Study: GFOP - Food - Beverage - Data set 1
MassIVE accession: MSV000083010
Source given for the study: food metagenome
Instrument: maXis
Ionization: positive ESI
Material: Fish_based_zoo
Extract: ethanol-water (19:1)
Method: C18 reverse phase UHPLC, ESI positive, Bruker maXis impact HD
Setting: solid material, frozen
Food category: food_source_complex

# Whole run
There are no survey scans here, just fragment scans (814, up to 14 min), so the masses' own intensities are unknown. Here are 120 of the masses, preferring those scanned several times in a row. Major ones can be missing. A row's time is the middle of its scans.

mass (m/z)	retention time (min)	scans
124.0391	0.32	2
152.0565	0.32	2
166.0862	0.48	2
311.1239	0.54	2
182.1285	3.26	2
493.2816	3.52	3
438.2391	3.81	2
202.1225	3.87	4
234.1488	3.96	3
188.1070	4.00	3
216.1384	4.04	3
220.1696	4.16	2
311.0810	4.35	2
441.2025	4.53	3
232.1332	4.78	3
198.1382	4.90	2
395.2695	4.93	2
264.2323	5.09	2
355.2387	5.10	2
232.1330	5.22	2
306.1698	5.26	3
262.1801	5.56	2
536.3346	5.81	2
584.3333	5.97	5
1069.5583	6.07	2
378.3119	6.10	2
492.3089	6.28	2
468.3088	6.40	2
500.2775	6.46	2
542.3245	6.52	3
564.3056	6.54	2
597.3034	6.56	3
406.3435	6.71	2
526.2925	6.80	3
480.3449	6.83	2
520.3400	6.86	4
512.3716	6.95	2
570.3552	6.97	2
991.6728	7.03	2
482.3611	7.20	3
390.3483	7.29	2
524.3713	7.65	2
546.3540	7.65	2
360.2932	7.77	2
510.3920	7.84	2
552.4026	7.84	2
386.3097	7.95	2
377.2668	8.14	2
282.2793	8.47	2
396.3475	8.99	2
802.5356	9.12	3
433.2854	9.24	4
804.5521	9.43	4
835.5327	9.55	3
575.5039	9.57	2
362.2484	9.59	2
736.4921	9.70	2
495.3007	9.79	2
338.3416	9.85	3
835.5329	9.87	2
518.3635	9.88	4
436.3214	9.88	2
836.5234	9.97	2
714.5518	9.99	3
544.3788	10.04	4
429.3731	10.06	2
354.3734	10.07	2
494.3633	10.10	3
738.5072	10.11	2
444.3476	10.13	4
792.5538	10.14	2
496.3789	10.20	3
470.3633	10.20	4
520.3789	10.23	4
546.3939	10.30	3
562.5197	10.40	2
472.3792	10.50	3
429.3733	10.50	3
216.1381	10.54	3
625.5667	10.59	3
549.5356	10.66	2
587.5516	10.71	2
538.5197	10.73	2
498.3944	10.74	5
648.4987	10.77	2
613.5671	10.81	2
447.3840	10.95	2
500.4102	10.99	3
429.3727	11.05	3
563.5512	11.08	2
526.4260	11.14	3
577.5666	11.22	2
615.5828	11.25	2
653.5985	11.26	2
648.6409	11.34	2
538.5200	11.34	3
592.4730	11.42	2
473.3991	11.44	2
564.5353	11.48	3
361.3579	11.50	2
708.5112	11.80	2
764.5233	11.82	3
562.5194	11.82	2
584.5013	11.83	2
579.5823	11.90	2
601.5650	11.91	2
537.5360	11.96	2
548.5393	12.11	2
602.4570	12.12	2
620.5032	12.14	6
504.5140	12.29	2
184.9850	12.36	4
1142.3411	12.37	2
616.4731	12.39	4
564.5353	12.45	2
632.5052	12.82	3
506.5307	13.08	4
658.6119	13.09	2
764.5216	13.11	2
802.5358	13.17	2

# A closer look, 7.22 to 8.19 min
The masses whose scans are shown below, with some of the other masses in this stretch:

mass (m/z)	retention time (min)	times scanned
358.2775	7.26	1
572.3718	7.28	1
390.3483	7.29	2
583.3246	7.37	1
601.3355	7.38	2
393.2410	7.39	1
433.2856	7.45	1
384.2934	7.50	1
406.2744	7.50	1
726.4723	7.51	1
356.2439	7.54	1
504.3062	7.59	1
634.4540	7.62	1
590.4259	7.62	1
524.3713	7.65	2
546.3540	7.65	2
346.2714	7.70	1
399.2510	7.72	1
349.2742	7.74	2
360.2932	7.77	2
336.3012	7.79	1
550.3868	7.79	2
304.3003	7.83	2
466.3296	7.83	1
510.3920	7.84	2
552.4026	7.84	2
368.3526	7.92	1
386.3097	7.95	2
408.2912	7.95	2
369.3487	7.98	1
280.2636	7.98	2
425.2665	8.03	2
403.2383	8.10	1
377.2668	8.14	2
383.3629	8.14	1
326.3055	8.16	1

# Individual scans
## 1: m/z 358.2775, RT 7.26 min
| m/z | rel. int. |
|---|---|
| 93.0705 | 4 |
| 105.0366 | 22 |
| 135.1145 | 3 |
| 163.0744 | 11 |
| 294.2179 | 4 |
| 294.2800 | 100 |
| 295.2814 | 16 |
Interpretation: Tentative composition C20H40NO2S+.
Assigned peaks:
  m/z 105.0366 C4H9OS+
  m/z 294.2800 C19H36NO+
Candidates for C20H39NO2S [M+H]+, with the chance of each:
  CCCCCCC=CCCCCCCCC(=O)NCCCS(C)=O (in silico): 12%
  none of these: 88%

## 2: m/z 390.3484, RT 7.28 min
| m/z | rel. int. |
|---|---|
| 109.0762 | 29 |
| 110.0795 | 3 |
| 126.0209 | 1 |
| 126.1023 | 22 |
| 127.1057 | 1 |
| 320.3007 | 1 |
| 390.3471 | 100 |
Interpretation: C24H44N3O+; most likely C24H43N3O as [M+H]+. No structure assigned.
Assigned peaks:
  m/z 109.0762 C6H9N2+
  m/z 126.1023 C6H12N3+
  m/z 390.3471 precursor

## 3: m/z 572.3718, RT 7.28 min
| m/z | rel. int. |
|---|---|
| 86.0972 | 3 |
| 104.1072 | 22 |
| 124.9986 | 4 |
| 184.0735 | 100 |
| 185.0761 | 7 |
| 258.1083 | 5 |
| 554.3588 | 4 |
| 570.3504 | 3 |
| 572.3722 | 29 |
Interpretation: [M+H]+ of LPC 22:4, C30H54NO7P (rule-based lipid annotation). The chain is known only by its carbons and double bonds.
Assigned peaks:
  m/z 104.1072 C5H14NO+
  m/z 184.0735 C5H15NO4P+
  m/z 572.3722 precursor

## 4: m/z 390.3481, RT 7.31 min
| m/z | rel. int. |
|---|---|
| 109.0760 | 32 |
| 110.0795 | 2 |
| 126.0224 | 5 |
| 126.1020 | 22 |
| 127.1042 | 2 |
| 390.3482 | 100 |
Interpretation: C24H44N3O+; most likely C24H43N3O as [M+H]+. No structure assigned.
Assigned peaks:
  m/z 109.0760 C6H9N2+
  m/z 126.1020 C6H12N3+
  m/z 390.3482 precursor

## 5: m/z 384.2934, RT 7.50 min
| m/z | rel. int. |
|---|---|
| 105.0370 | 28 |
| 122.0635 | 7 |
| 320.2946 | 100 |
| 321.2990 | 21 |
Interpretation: Tentative composition C22H42NO2S+.
Assigned peaks:
  m/z 105.0370 C4H9OS+
  m/z 122.0635 C4H12NOS+
  m/z 320.2946 C21H38NO+

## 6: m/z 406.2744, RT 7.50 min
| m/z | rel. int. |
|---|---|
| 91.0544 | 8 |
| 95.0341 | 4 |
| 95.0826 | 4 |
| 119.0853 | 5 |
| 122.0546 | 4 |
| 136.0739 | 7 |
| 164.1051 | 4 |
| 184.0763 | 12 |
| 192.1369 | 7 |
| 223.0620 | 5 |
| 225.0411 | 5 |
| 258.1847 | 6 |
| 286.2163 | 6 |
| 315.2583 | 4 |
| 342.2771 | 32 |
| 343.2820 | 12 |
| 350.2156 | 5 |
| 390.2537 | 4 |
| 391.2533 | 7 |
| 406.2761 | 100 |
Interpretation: Small ions: 119.0853 C9H11+, 91.0544 C7H7+. Formula: undetermined. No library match.

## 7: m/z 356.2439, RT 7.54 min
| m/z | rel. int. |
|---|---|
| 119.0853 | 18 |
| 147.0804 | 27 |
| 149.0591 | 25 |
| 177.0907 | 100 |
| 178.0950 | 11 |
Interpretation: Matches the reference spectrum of Piperonyl butoxide. Formula C19H30O5, ion [M+NH4]+, structure c12cc(CCC)c(COCCOCCOCCCC)cc1OCO2.
Assigned peaks:
  m/z 119.0853 C9H11+
  m/z 147.0804 C10H11O+
  m/z 149.0591 C9H9O2+
  m/z 177.0907 C11H13O2+ (piece *Cc1cc2c(cc1CCC)OCO2)

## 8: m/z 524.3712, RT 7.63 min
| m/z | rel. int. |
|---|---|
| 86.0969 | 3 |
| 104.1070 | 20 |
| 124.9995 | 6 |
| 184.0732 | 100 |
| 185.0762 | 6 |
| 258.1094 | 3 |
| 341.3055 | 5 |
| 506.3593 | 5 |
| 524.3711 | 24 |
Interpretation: Lipid: LPC 18:0 (C26H54NO7P, [M+H]+).
Assigned peaks:
  m/z 104.1070 C5H14NO+
  m/z 124.9995 C2H6O4P+
  m/z 184.0732 C5H15NO4P+
  m/z 341.3055 C21H41O3+
  m/z 506.3593 C26H53NO6P+
  m/z 524.3711 precursor

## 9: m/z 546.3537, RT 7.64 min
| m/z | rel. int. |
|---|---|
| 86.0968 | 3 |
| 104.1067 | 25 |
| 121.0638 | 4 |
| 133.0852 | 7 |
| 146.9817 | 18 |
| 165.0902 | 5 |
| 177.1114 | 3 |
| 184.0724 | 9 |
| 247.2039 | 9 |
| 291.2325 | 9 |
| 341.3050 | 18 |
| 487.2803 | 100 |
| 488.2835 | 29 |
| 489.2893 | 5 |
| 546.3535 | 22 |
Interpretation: Comes out with scan 8, and the two masses fit one molecule, C26H54NO7P, as [M+H]+ there and [M+Na]+ here. Tentative: LPC 18:0 (C26H54NO7P, [M+Na]+).
Assigned peaks:
  m/z 86.0968 C5H12N+
  m/z 104.1067 C5H14NO+
  m/z 146.9817 C2H5NaO4P+
  m/z 341.3050 C21H41O3+
  m/z 487.2803 C23H45NaO7P+
  m/z 546.3535 precursor

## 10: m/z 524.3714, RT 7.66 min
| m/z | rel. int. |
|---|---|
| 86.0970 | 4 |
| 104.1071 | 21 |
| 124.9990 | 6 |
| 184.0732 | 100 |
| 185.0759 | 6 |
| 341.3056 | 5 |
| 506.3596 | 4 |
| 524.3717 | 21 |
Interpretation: Fragments are those of a lysophosphatidylcholine. Mass fits LPC 18:0, C26H54NO7P, as [M+H]+. The spectrum gives chain length, not branching or attachment site.
Assigned peaks:
  m/z 104.1071 C5H14NO+
  m/z 124.9990 C2H6O4P+
  m/z 184.0732 C5H15NO4P+
  m/z 341.3056 C21H41O3+
  m/z 506.3596 C26H53NO6P+
  m/z 524.3717 precursor

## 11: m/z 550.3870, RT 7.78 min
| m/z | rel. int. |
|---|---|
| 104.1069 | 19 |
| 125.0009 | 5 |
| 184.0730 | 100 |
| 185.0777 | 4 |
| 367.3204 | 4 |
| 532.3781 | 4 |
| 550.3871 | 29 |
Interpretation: Lipid: LPC 20:1 (C28H56NO7P, [M+H]+). Double-bond position and branching are not determined.
Assigned peaks:
  m/z 104.1069 C5H14NO+
  m/z 184.0730 C5H15NO4P+
  m/z 367.3204 C23H43O3+
  m/z 550.3871 precursor

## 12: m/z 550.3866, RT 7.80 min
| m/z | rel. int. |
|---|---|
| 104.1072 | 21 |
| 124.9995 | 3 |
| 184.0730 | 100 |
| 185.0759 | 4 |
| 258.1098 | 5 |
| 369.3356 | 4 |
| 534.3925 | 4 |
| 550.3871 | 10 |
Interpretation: Level 3: LPC 20:1 | C28H56NO7P | [M+H]+.
Assigned peaks:
  m/z 104.1072 C5H14NO+
  m/z 184.0730 C5H15NO4P+
  m/z 258.1098 C8H21NO6P+
  m/z 369.3356 C23H45O3+
  m/z 550.3871 precursor

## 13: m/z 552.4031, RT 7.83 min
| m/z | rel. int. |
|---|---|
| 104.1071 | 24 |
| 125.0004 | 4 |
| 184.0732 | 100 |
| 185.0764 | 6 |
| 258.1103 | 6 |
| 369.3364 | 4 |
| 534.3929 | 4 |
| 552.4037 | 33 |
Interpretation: LPC 20:0, C28H58NO7P, [M+H]+; lysophosphatidylcholine by its class-specific fragments. Branching and the place of the chain on the backbone are not determined.
Assigned peaks:
  m/z 104.1071 C5H14NO+
  m/z 184.0732 C5H15NO4P+
  m/z 258.1103 C8H21NO6P+
  m/z 369.3364 C23H45O3+
  m/z 552.4037 precursor

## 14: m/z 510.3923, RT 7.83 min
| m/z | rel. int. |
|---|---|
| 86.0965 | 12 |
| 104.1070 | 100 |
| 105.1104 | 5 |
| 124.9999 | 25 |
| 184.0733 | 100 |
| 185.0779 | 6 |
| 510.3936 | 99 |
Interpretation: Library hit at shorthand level: LPC O-18:0 | C26H56NO6P | [M+H]+.
Assigned peaks:
  m/z 86.0965 C5H12N+
  m/z 104.1070 C5H14NO+
  m/z 124.9999 C2H6O4P+
  m/z 184.0733 C5H15NO4P+
  m/z 510.3936 precursor

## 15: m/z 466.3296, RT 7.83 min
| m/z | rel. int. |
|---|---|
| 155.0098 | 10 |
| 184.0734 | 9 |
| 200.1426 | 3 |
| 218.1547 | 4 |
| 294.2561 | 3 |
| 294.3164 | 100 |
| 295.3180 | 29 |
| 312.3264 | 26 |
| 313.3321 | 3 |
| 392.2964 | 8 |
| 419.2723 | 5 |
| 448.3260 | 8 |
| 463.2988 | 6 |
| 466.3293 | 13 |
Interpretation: C23H49NO6P+; most likely C23H48NO6P as [M+H]+. No structure assigned.
Assigned peaks:
  m/z 155.0098 C3H8O5P+
  m/z 184.0734 C5H15NO4P+
  m/z 294.3164 C20H40N+
  m/z 312.3264 C20H42NO+
  m/z 466.3293 precursor
Candidates for C23H48NO6P [M+H]+, with the chance of each:
  CCCCCCCCC=CCCCCCCCCNCCOP(=O)(O)OCC(O)CO (in silico): 9%
  none of these: 91%

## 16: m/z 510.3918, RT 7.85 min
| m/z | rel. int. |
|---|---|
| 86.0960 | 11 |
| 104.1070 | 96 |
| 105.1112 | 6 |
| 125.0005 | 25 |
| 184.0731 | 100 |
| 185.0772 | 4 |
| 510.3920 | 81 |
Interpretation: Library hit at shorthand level: LPC O-18:0 | C26H56NO6P | [M+H]+.
Assigned peaks:
  m/z 86.0960 C5H12N+
  m/z 104.1070 C5H14NO+
  m/z 125.0005 C2H6O4P+
  m/z 184.0731 C5H15NO4P+
  m/z 510.3920 precursor

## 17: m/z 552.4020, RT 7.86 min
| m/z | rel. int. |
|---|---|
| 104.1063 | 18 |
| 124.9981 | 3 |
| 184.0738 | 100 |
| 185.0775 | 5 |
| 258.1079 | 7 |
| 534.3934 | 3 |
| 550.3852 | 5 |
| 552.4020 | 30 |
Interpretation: lysophosphatidylcholine; LPC 20:0; C28H58NO7P; [M+H]+.
Assigned peaks:
  m/z 104.1063 C5H14NO+
  m/z 184.0738 C5H15NO4P+
  m/z 552.4020 precursor

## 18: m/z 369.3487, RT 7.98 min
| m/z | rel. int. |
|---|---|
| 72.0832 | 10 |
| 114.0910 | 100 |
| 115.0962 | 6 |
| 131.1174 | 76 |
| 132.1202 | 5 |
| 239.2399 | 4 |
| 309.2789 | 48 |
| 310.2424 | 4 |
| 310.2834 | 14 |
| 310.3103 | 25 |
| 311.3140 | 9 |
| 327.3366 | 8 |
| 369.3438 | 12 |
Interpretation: [M+H]+ of C22H44N2O2; a weak lead is CCCCCCCCCCCCCCCC(=O)NCCCCNC(C)=O or something close to it. The candidate was generated in silico.
Assigned peaks:
  m/z 114.0910 C6H12NO+
  m/z 131.1174 C6H15N2O+
  m/z 309.2789 C20H37O2+
  m/z 310.3103 C20H40NO+
  m/z 327.3366 C20H43N2O+
  m/z 369.3438 precursor

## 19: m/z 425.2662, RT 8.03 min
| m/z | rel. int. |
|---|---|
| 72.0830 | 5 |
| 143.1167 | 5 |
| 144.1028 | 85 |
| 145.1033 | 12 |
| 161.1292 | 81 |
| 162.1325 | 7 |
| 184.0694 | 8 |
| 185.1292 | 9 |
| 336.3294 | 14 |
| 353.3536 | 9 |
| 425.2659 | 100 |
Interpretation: Tentative composition C25H38NaO4+. This ion alone may not settle the call.

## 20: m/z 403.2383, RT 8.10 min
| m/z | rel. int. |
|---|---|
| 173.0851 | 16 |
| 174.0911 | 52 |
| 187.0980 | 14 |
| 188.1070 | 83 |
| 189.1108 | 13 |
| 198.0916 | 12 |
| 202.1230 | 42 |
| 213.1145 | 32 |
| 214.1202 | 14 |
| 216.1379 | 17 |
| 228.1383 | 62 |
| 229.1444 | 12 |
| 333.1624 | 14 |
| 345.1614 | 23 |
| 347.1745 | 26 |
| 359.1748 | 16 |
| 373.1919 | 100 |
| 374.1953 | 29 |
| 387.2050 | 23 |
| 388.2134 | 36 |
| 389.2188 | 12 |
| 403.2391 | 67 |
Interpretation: Precursor loses C4H8 to 347.1745. Formula candidates: C26H31N2O2+ 0.85. The first would be C26H30N2O2 as [M+H]+. If C26H31N2O2+: fragments: 387.2050 C25H27N2O2+, 373.1919 C24H25N2O2+, 359.1748 C23H23N2O2+, 347.1745 C22H23N2O2+, 228.1383 C15H18NO+, 216.1379 C14H18NO+, 202.1230 C13H16NO+, 198.0916 C13H12NO+, 188.1070 C12H14NO+, 174.0911 C11H12NO+. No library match.

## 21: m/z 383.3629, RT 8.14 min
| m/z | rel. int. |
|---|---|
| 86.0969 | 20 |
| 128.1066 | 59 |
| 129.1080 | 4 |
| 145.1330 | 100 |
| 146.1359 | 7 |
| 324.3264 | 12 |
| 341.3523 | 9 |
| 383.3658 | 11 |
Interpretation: C23H47N2O2+; most likely C23H46N2O2 as [M+H]+. No structure assigned.
Assigned peaks:
  m/z 86.0969 C5H12N+
  m/z 128.1066 C7H14NO+
  m/z 145.1330 C7H17N2O+
  m/z 324.3264 C21H42NO+
  m/z 341.3523 C21H45N2O+
  m/z 383.3658 precursor
Candidates for C23H46N2O2 [M+H]+, with the chance of each:
  CCCCCCCCCCCCCCCC(=O)NCCCCCNC(C)=O (in silico): 19%
  none of these: 81%

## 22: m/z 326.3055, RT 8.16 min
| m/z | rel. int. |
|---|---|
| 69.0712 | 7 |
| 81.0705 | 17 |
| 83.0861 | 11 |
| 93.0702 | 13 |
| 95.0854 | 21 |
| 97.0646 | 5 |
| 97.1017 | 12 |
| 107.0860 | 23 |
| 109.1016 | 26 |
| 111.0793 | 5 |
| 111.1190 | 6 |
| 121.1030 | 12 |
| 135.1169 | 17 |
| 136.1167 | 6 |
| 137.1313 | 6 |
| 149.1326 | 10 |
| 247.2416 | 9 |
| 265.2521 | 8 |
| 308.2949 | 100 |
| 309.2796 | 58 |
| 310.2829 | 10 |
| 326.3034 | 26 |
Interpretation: Tentative composition C20H40NO2+.
Assigned peaks:
  m/z 81.0705 C6H9+
  m/z 83.0861 C6H11+
  m/z 93.0702 C7H9+
  m/z 95.0854 C7H11+
  m/z 97.0646 C6H9O+
  m/z 97.1017 C7H13+
  m/z 107.0860 C8H11+
  m/z 109.1016 C8H13+
  m/z 135.1169 C10H15+
  m/z 149.1326 C11H17+
  m/z 247.2416 C18H31+
  m/z 265.2521 C18H33O+
  m/z 308.2949 C20H38NO+
  m/z 309.2796 C20H37O2+
  m/z 326.3034 precursor

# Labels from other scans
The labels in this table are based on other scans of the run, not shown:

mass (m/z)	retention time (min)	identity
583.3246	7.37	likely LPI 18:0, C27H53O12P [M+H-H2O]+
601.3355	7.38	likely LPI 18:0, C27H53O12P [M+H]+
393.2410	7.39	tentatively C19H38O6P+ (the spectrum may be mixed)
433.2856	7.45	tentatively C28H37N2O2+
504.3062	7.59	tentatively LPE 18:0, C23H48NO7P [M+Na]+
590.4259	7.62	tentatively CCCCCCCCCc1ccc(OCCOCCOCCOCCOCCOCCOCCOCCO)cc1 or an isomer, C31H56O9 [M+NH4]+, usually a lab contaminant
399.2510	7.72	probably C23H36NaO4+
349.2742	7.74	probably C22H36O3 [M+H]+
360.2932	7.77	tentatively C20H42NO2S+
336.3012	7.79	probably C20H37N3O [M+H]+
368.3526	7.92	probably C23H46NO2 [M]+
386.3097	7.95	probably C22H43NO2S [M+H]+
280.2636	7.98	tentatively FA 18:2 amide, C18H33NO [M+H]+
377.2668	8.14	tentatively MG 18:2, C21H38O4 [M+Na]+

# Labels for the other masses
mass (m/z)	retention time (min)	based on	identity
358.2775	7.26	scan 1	tentatively C20H40NO2S+
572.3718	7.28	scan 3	LPC 22:4, C30H54NO7P [M+H]+
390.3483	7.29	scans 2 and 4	probably C24H43N3O [M+H]+
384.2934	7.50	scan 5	tentatively C22H42NO2S+
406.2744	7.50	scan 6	unknown
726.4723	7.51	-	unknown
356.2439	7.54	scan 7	putatively Piperonyl butoxide, C19H30O5 [M+NH4]+
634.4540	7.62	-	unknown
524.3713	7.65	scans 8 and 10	LPC 18:0, C26H54NO7P [M+H]+
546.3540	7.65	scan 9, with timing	probably [M+Na]+ of the molecule that gives 524.3713 (LPC 18:0)
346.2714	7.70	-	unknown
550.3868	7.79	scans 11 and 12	LPC 20:1, C28H56NO7P [M+H]+
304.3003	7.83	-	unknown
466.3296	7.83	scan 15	probably C23H48NO6P [M+H]+
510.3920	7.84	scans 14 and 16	putatively LPC O-18:0, C26H56NO6P [M+H]+
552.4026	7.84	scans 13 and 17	LPC 20:0, C28H58NO7P [M+H]+
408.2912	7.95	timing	probably [M+Na]+ of the molecule that gives 386.3097 (C22H43NO2S)
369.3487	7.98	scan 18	tentatively CCCCCCCCCCCCCCCC(=O)NCCCCNC(C)=O or an isomer, C22H44N2O2 [M+H]+
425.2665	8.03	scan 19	tentatively C25H38NaO4+
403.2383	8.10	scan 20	unknown
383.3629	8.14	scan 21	probably C23H46N2O2 [M+H]+
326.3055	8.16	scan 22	tentatively C20H40NO2+

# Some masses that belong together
- At 7.65 min, 2 masses probably come from one molecule, LPC 18:0 (C26H54NO7P): 524.3713 [M+H]+ and 546.3540 [M+Na]+.
- At 7.95 min, 2 masses probably come from one molecule, C22H43NO2S: 386.3097 [M+H]+ and 408.2912 [M+Na]+.